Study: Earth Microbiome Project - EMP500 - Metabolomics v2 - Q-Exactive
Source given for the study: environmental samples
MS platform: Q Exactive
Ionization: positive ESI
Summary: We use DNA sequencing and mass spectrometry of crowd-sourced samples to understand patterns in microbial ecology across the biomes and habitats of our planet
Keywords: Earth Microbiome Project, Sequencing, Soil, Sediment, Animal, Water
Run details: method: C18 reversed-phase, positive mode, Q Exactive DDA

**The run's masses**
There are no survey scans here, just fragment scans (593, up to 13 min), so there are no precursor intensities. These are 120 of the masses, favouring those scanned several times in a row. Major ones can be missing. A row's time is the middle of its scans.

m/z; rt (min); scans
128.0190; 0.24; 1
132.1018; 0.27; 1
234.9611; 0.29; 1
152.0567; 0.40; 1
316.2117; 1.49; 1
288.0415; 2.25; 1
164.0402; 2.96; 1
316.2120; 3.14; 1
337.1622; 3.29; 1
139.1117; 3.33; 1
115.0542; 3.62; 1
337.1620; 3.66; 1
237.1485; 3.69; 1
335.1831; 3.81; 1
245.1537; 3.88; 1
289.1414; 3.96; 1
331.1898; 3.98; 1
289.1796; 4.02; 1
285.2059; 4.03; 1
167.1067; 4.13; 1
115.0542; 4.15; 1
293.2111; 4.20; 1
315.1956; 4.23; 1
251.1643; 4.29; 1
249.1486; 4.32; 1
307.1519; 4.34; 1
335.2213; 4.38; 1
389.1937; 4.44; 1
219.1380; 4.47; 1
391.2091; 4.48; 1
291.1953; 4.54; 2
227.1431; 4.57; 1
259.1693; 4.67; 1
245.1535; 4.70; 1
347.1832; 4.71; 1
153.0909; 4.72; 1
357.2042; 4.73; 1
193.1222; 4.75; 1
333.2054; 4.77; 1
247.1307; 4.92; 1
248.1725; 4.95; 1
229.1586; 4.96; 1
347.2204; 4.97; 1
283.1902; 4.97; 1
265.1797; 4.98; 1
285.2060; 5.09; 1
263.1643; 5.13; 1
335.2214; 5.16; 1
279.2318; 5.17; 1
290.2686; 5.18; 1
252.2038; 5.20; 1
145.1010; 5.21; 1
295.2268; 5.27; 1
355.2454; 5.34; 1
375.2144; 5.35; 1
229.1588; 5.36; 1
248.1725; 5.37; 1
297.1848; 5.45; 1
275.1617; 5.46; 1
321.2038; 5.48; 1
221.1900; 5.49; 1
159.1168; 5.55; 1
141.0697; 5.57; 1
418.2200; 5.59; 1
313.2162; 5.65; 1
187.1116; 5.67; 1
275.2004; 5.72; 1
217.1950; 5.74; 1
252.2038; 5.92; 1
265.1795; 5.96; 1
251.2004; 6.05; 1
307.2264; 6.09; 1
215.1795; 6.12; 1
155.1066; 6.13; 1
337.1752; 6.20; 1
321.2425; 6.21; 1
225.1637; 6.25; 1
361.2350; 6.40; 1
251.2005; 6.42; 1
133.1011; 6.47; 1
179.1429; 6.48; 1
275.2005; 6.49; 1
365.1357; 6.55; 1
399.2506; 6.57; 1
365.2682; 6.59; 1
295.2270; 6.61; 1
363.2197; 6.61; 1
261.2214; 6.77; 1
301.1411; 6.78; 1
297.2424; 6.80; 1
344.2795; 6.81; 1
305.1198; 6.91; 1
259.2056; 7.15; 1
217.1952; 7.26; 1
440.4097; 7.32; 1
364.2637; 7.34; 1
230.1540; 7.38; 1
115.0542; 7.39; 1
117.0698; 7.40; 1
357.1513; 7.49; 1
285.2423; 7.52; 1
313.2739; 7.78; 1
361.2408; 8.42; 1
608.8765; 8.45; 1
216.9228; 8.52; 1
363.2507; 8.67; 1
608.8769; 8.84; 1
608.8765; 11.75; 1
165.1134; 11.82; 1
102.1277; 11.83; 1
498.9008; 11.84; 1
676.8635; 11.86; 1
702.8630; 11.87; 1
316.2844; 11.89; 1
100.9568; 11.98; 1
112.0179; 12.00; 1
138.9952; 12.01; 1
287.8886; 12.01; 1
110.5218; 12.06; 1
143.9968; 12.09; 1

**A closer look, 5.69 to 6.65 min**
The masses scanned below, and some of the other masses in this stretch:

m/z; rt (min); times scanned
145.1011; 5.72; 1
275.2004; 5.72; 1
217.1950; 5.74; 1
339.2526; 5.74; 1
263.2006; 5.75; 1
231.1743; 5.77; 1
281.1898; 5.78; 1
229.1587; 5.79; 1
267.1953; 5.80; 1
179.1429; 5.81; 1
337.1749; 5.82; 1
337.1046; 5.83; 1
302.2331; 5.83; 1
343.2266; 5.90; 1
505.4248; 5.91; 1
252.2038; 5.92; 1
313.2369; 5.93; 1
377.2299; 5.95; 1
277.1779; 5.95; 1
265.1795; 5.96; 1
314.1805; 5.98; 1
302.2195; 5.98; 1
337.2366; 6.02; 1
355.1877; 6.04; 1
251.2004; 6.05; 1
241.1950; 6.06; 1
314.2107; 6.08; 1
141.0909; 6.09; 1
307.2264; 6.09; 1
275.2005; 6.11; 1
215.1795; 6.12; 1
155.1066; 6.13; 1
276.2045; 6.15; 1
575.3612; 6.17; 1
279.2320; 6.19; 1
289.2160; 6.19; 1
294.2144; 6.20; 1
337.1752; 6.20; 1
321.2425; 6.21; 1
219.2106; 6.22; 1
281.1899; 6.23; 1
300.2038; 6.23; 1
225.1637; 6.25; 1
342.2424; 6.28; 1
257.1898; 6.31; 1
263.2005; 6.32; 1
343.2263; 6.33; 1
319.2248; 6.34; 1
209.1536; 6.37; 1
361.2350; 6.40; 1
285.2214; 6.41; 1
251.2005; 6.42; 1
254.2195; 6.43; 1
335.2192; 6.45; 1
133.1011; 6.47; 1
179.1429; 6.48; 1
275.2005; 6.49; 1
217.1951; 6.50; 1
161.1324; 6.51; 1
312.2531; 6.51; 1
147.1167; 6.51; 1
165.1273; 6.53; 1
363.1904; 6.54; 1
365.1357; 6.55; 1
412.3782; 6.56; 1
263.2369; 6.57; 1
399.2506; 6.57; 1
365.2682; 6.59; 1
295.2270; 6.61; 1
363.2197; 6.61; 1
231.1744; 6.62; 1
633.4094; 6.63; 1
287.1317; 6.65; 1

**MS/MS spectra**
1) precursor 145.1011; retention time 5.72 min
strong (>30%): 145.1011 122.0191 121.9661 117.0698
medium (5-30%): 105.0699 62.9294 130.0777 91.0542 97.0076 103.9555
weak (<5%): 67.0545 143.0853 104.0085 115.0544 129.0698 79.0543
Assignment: Mass differences fit C2H4 to 117.0698. Ion formula C11H13+; adduct and structure open. A better scan would help confirm this. Some main peaks are unassigned, so the spectrum may be mixed.

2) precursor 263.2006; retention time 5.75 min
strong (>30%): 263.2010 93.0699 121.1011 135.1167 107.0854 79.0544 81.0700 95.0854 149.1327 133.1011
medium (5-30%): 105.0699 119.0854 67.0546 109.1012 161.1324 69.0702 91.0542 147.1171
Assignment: Peaks explained: 135.1167 C10H15+, 107.0854 C8H11+, 93.0699 C7H9+. Tentatively the lipid FA 17:3;O (C17H28O3, [M+H-H2O]+).

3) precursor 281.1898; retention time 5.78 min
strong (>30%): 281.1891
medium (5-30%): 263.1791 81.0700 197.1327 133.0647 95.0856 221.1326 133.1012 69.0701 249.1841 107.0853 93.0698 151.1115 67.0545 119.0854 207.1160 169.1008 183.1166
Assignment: Mass differences fit H2O to 263.1791. Ion formula C20H25O+; adduct and structure open. A better scan would help confirm this.

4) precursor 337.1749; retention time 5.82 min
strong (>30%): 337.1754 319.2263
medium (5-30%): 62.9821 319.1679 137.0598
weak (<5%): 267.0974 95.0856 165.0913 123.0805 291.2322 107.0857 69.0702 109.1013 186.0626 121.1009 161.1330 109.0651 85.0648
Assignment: Small ions: 165.0913 C10H13O2+, 137.0598 C8H9O2+, 123.0805 C8H11O+, 107.0857 C8H11+, 95.0856 C7H11+.

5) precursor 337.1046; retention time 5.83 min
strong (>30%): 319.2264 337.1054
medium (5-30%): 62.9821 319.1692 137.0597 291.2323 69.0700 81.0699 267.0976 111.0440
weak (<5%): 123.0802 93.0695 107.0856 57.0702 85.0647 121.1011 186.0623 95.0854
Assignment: Ion formula probably C18H18NaO5+. A better scan would help confirm this.

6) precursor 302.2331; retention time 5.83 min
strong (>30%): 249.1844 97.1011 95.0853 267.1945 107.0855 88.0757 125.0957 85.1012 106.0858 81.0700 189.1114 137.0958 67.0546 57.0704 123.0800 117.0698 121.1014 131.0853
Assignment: Tentative formulas, best first: C16H32NO4+, score 0.51. The first would be C16H31NO4 as [M+H]+. Under C16H32NO4+: fragment formulas: 249.1844 C16H25O2+, 97.1011 C7H13+.

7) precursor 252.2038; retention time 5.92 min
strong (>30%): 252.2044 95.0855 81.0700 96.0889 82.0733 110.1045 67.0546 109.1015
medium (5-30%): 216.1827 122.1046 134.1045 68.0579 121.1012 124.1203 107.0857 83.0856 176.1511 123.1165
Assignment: Mass differences fit 2 H2O to 216.1827. Ion formula probably C16H27O2+. The selected precursor is its M+1 isotope peak.

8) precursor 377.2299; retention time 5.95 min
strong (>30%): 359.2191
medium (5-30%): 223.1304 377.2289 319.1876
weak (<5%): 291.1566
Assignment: Mass differences fit H2O to 359.2191. Fragments: 359.2191 C20H32NaO4+, 223.1304 C11H20NaO3+. Ion C20H34NaO5+, likely [M+Na]+ of C20H34O5; structure open. Class: Fatty Acyls.
Structure candidates for C20H34O5 [M+Na]+, most likely first:
- alprostadil, CCCCCC(O)C=CC1C(O)CC(=O)C1CCCCCCC(=O)O (18%)
- CCC(O)C(C)C=CC(=O)C(C)CC(C)C1OC(=O)C(C)C(O)C1C (in silico) (6%)
- CCCCC(O)CC=CC1C(O)CC(=O)C1CCCCCCC(=O)O (4%)
- something else (72%)

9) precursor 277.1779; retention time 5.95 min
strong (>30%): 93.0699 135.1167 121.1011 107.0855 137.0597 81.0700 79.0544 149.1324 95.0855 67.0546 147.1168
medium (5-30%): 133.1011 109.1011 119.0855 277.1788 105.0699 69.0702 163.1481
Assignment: Ion formula probably C15H26NaO3+. A better scan would help confirm this.

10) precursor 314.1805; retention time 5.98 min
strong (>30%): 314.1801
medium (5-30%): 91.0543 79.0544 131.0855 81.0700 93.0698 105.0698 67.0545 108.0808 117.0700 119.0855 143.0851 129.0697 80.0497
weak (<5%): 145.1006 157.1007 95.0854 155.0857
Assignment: Small ions: 105.0698 C8H9+, 93.0698 C7H9+, 91.0543 C7H7+, 81.0700 C6H9+, 79.0544 C6H7+. Tentative formulas, best first: C12H28NO8+, score 0.79.

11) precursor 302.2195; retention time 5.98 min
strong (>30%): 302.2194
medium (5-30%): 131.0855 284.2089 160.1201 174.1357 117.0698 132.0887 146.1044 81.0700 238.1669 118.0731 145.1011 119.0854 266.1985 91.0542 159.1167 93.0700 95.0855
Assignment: Mass differences fit H2O to 284.2089, 2 H2O to 266.1985. Ion formula C20H29O2+; adduct and structure open. The selected precursor is its M+1 isotope peak.

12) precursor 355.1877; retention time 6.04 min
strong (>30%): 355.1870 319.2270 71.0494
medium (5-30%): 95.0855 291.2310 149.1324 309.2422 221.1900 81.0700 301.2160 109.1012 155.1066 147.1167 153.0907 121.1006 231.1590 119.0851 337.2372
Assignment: Fragments: 221.1900 C15H25O+, 149.1324 C11H17+, 109.1012 C8H13+, 95.0855 C7H11+, 81.0700 C6H9+, 71.0494 C4H7O+. Ion formula probably C20H28NaO4+.

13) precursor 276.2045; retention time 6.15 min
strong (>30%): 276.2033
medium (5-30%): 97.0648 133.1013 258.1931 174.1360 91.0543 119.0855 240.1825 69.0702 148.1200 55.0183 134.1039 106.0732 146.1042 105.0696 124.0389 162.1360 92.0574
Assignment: Mass differences fit H2O to 258.1931, 2 H2O to 240.1825. Small ions: 97.0648 C6H9O+, 69.0702 C5H9+, 55.0183 C3H3O+.

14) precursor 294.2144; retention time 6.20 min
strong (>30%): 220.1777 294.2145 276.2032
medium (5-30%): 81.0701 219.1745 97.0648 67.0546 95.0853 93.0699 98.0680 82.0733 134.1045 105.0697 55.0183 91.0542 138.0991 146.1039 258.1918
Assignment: Mass differences fit H2O to 276.2032. Ion formula C18H29O3+; adduct and structure open. Class: Fatty Acyls. The selected precursor is its M+1 isotope peak.

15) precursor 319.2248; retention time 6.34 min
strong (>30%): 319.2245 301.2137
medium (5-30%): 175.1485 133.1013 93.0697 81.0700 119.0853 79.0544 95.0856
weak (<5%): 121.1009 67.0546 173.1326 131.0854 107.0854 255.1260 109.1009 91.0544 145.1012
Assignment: Mass differences fit H2O to 301.2137. Tentatively the lipid FA 18:2;O (C18H32O3, [M+Na]+). A better scan would help confirm this.

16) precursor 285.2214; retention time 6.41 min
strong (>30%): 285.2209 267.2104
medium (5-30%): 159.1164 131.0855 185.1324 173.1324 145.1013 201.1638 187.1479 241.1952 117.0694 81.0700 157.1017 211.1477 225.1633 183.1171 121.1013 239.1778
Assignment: Mass differences fit H2O to 267.2104. Tentatively the lipid FA 20:5 (C20H30O2, [M+H-H2O]+).

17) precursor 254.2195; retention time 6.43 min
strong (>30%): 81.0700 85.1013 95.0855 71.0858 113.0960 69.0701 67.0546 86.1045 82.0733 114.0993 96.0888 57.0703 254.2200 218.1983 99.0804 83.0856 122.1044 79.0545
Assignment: Mass differences fit 2 H2O to 218.1983. Ion formula C16H29O2+; adduct and structure open. Class: Fatty Acyls. The selected precursor is its M+1 isotope peak.

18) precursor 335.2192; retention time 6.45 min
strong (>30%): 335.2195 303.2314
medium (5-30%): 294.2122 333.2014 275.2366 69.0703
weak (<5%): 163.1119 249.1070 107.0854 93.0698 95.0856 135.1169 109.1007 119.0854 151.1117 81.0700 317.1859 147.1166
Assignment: Ion formula probably C18H32NaO4+. Another ion of the same compound would help confirm this.

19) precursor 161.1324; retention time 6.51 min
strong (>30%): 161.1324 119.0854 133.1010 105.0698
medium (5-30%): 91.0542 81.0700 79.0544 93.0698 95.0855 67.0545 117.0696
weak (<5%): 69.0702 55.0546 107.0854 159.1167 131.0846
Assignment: Peaks explained: 119.0854 C9H11+, 105.0698 C8H9+. Ion formula C12H17+; adduct and structure open.

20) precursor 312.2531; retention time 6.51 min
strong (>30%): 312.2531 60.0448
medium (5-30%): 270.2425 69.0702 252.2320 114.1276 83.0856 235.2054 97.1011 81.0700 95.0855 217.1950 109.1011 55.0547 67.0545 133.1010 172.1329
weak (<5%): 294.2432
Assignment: Fragment formulas: 270.2425 C16H32NO2+, 252.2320 C16H30NO+, 69.0702 C5H9+, 60.0448 C2H6NO+. Ion formula C18H34NO3+; adduct and structure open.

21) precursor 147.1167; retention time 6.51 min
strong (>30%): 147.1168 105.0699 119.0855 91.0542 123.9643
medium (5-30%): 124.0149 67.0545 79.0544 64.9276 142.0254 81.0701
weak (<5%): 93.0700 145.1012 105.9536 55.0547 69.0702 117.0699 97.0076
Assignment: Ion formula C11H15+; adduct and structure open.

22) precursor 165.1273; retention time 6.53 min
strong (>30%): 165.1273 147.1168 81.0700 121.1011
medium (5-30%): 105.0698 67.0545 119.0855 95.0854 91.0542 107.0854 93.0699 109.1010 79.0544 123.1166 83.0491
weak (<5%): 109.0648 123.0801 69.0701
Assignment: Fragment formulas: 147.1168 C11H15+, 119.0855 C9H11+, 105.0698 C8H9+, 95.0854 C7H11+, 81.0700 C6H9+, 67.0545 C5H7+. Ion formula C11H17O+; adduct and structure open.

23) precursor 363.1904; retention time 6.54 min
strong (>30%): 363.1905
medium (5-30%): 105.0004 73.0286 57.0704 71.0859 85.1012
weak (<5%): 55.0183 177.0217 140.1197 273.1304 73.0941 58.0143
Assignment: Small ions: 85.1012 C6H13+, 73.0286 C3H5O2+, 71.0859 C5H11+, 55.0183 C3H3O+.

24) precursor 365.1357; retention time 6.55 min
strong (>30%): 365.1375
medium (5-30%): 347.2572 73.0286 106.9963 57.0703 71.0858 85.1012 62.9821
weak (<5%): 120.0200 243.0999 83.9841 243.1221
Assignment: Ion formula C20H22NaO5+; adduct and structure open. Another ion of the same compound would help confirm this.

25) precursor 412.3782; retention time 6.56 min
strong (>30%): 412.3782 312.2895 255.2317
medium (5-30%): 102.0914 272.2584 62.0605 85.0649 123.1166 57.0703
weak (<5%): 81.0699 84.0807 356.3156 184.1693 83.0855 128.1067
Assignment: Fragments: 312.2895 C19H38NO2+, 255.2317 C16H31O2+, 102.0914 C5H12NO+. Ion C25H50NO3+, likely [M+H]+ of C25H49NO3; structure open. Class: Fatty Acyls.
Structure candidates for C25H49NO3 [M+H]+, most likely first:
- CCCCCCCCCCCCCC(=O)OCCN1C(C)(C)CC(O)CC1(C)C (in silico) (18%)
- something else (82%)

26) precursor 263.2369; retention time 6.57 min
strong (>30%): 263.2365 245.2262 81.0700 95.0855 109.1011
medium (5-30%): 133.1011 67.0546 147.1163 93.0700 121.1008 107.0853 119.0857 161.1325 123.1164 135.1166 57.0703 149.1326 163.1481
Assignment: Mass differences fit H2O to 245.2262. Fragment formulas: 245.2262 C18H29+, 109.1011 C8H13+, 95.0855 C7H11+, 81.0700 C6H9+. Ion formula C18H31O+; adduct and structure open.

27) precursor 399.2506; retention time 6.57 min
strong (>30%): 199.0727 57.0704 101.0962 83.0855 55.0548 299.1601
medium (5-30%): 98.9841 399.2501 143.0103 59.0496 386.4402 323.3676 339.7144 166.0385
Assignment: Peaks explained: 199.0727 C6H16O5P+, 101.0962 C6H13O+, 83.0855 C6H11+, 57.0704 C4H9+. Best structure, with high confidence: Tri(butoxyethyl)phosphate, CCCCOCCOP(=O)(OCCOCCCC)OCCOCCCC (C18H39O7P, [M+H]+). Class: Organic phosphoric acids and derivatives.
Structure candidates for C18H39O7P [M+H]+, most likely first:
- Tri(butoxyethyl)phosphate, CCCCOCCOP(=O)(OCCOCCCC)OCCOCCCC (97%)
- something else (3%)

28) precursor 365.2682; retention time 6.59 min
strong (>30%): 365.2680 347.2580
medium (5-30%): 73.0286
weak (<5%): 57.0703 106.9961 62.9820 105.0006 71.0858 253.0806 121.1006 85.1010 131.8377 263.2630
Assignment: Assigned ions: 347.2580 C22H35O3+, 85.1010 C6H13+, 73.0286 C3H5O2+, 71.0858 C5H11+, 57.0703 C4H9+. Ion formula C22H37O4+; adduct and structure open.
Structure candidates for C22H36O4 [M+H]+, most likely first:
- 2,4-dihydroxy-6-pentadecylbenzoic acid, CCCCCCCCCCCCCCCc1cc(O)cc(O)c1C(=O)O (17%)
- something else (83%)

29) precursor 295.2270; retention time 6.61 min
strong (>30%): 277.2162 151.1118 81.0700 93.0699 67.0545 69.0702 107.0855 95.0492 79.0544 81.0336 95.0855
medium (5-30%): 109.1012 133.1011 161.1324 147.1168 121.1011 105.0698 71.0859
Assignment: Mass differences fit H2O to 277.2162. Fragment formulas: 277.2162 C18H29O2+, 151.1118 C10H15O+, 93.0699 C7H9+, 81.0700 C6H9+. Ion C18H31O3+, likely [M+H]+ of C18H30O3; structure open. Class: Fatty Acyls.

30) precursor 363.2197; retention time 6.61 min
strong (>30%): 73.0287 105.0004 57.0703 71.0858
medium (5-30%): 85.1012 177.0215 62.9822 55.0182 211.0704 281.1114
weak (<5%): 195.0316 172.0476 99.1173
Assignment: Fragments: 105.0004 C3H5O2S+, 73.0287 C3H5O2+, 57.0703 C4H9+. Ion formula probably C18H35O5S+.
Structure candidates for C18H34O5S [M+H]+, most likely first:
- CCCCCCCCCCCCOC(=O)CCS(=O)CCC(=O)O (in silico) (17%)
- something else (83%)

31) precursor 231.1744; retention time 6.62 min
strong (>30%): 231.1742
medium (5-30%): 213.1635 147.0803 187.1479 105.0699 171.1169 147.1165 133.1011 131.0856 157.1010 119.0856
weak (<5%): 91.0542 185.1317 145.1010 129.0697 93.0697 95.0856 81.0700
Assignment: Assigned product ions: 213.1635 C16H21+, 147.0803 C10H11O+. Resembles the [M+H-2H2O]+ spectrum of 5-hydroxyculmorin (CC1(C)C(O)CCC2(C)C3C(O)CC2(C)C(O)C31, m/z 219.1743); the precursor differs by +C. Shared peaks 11, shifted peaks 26. That gives C16H23O+. The scaffold is a hypothesis.

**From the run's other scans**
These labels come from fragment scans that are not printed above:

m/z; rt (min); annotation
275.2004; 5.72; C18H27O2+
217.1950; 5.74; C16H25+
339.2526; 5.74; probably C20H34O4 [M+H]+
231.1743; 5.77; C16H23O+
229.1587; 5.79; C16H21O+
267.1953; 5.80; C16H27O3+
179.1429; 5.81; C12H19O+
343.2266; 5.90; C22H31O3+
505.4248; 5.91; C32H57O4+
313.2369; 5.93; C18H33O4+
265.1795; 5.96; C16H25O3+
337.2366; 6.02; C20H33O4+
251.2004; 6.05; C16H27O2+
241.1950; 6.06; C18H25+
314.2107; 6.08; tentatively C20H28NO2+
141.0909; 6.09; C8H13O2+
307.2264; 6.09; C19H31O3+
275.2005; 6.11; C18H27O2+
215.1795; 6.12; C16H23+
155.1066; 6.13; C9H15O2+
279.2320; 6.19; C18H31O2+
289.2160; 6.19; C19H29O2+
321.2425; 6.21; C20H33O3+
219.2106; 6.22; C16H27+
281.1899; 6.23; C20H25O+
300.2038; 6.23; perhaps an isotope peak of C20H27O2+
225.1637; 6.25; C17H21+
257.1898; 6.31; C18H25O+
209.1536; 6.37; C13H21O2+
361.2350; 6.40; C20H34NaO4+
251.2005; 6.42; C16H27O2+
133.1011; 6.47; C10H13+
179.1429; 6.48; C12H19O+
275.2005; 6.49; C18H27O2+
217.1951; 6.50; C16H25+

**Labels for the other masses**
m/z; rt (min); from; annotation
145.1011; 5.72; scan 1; probably C11H13+ (the spectrum may be mixed)
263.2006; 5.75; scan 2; tentatively FA 17:3;O, C17H28O3 [M+H-H2O]+
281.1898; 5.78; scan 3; probably C20H25O+
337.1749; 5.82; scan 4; unlabelled
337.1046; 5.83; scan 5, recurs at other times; tentatively C18H18NaO5+ (perhaps background, or a peak's tail)
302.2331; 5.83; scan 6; unlabelled
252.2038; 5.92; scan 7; perhaps an isotope peak of C16H27O2+
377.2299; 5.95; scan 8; probably C20H34O5 [M+Na]+
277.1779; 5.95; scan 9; tentatively C15H26NaO3+
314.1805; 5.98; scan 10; unlabelled
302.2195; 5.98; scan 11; perhaps an isotope peak of C20H29O2+
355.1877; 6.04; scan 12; tentatively C20H28NaO4+
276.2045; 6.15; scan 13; unlabelled
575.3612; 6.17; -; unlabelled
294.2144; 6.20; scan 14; perhaps an isotope peak of C18H29O3+
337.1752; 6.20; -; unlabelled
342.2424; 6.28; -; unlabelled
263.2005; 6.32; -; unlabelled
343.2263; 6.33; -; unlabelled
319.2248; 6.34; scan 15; tentatively FA 18:2;O, C18H32O3 [M+Na]+
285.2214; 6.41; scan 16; tentatively FA 20:5, C20H30O2 [M+H-H2O]+
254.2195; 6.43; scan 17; perhaps an isotope peak of C16H29O2+
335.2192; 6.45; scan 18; tentatively C18H32NaO4+
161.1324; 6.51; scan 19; C12H17+
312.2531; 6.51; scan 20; C18H34NO3+
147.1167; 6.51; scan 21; C11H15+
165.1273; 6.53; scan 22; C11H17O+
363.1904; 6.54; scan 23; unlabelled
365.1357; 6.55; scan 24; probably C20H22NaO5+
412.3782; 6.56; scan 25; probably C25H49NO3 [M+H]+
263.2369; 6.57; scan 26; C18H31O+
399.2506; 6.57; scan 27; Tri(butoxyethyl)phosphate, C18H39O7P [M+H]+, usually a lab contaminant
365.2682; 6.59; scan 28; C22H37O4+
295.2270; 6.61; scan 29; probably C18H30O3 [M+H]+
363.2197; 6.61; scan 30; tentatively C18H35O5S+
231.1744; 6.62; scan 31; C16H23O+
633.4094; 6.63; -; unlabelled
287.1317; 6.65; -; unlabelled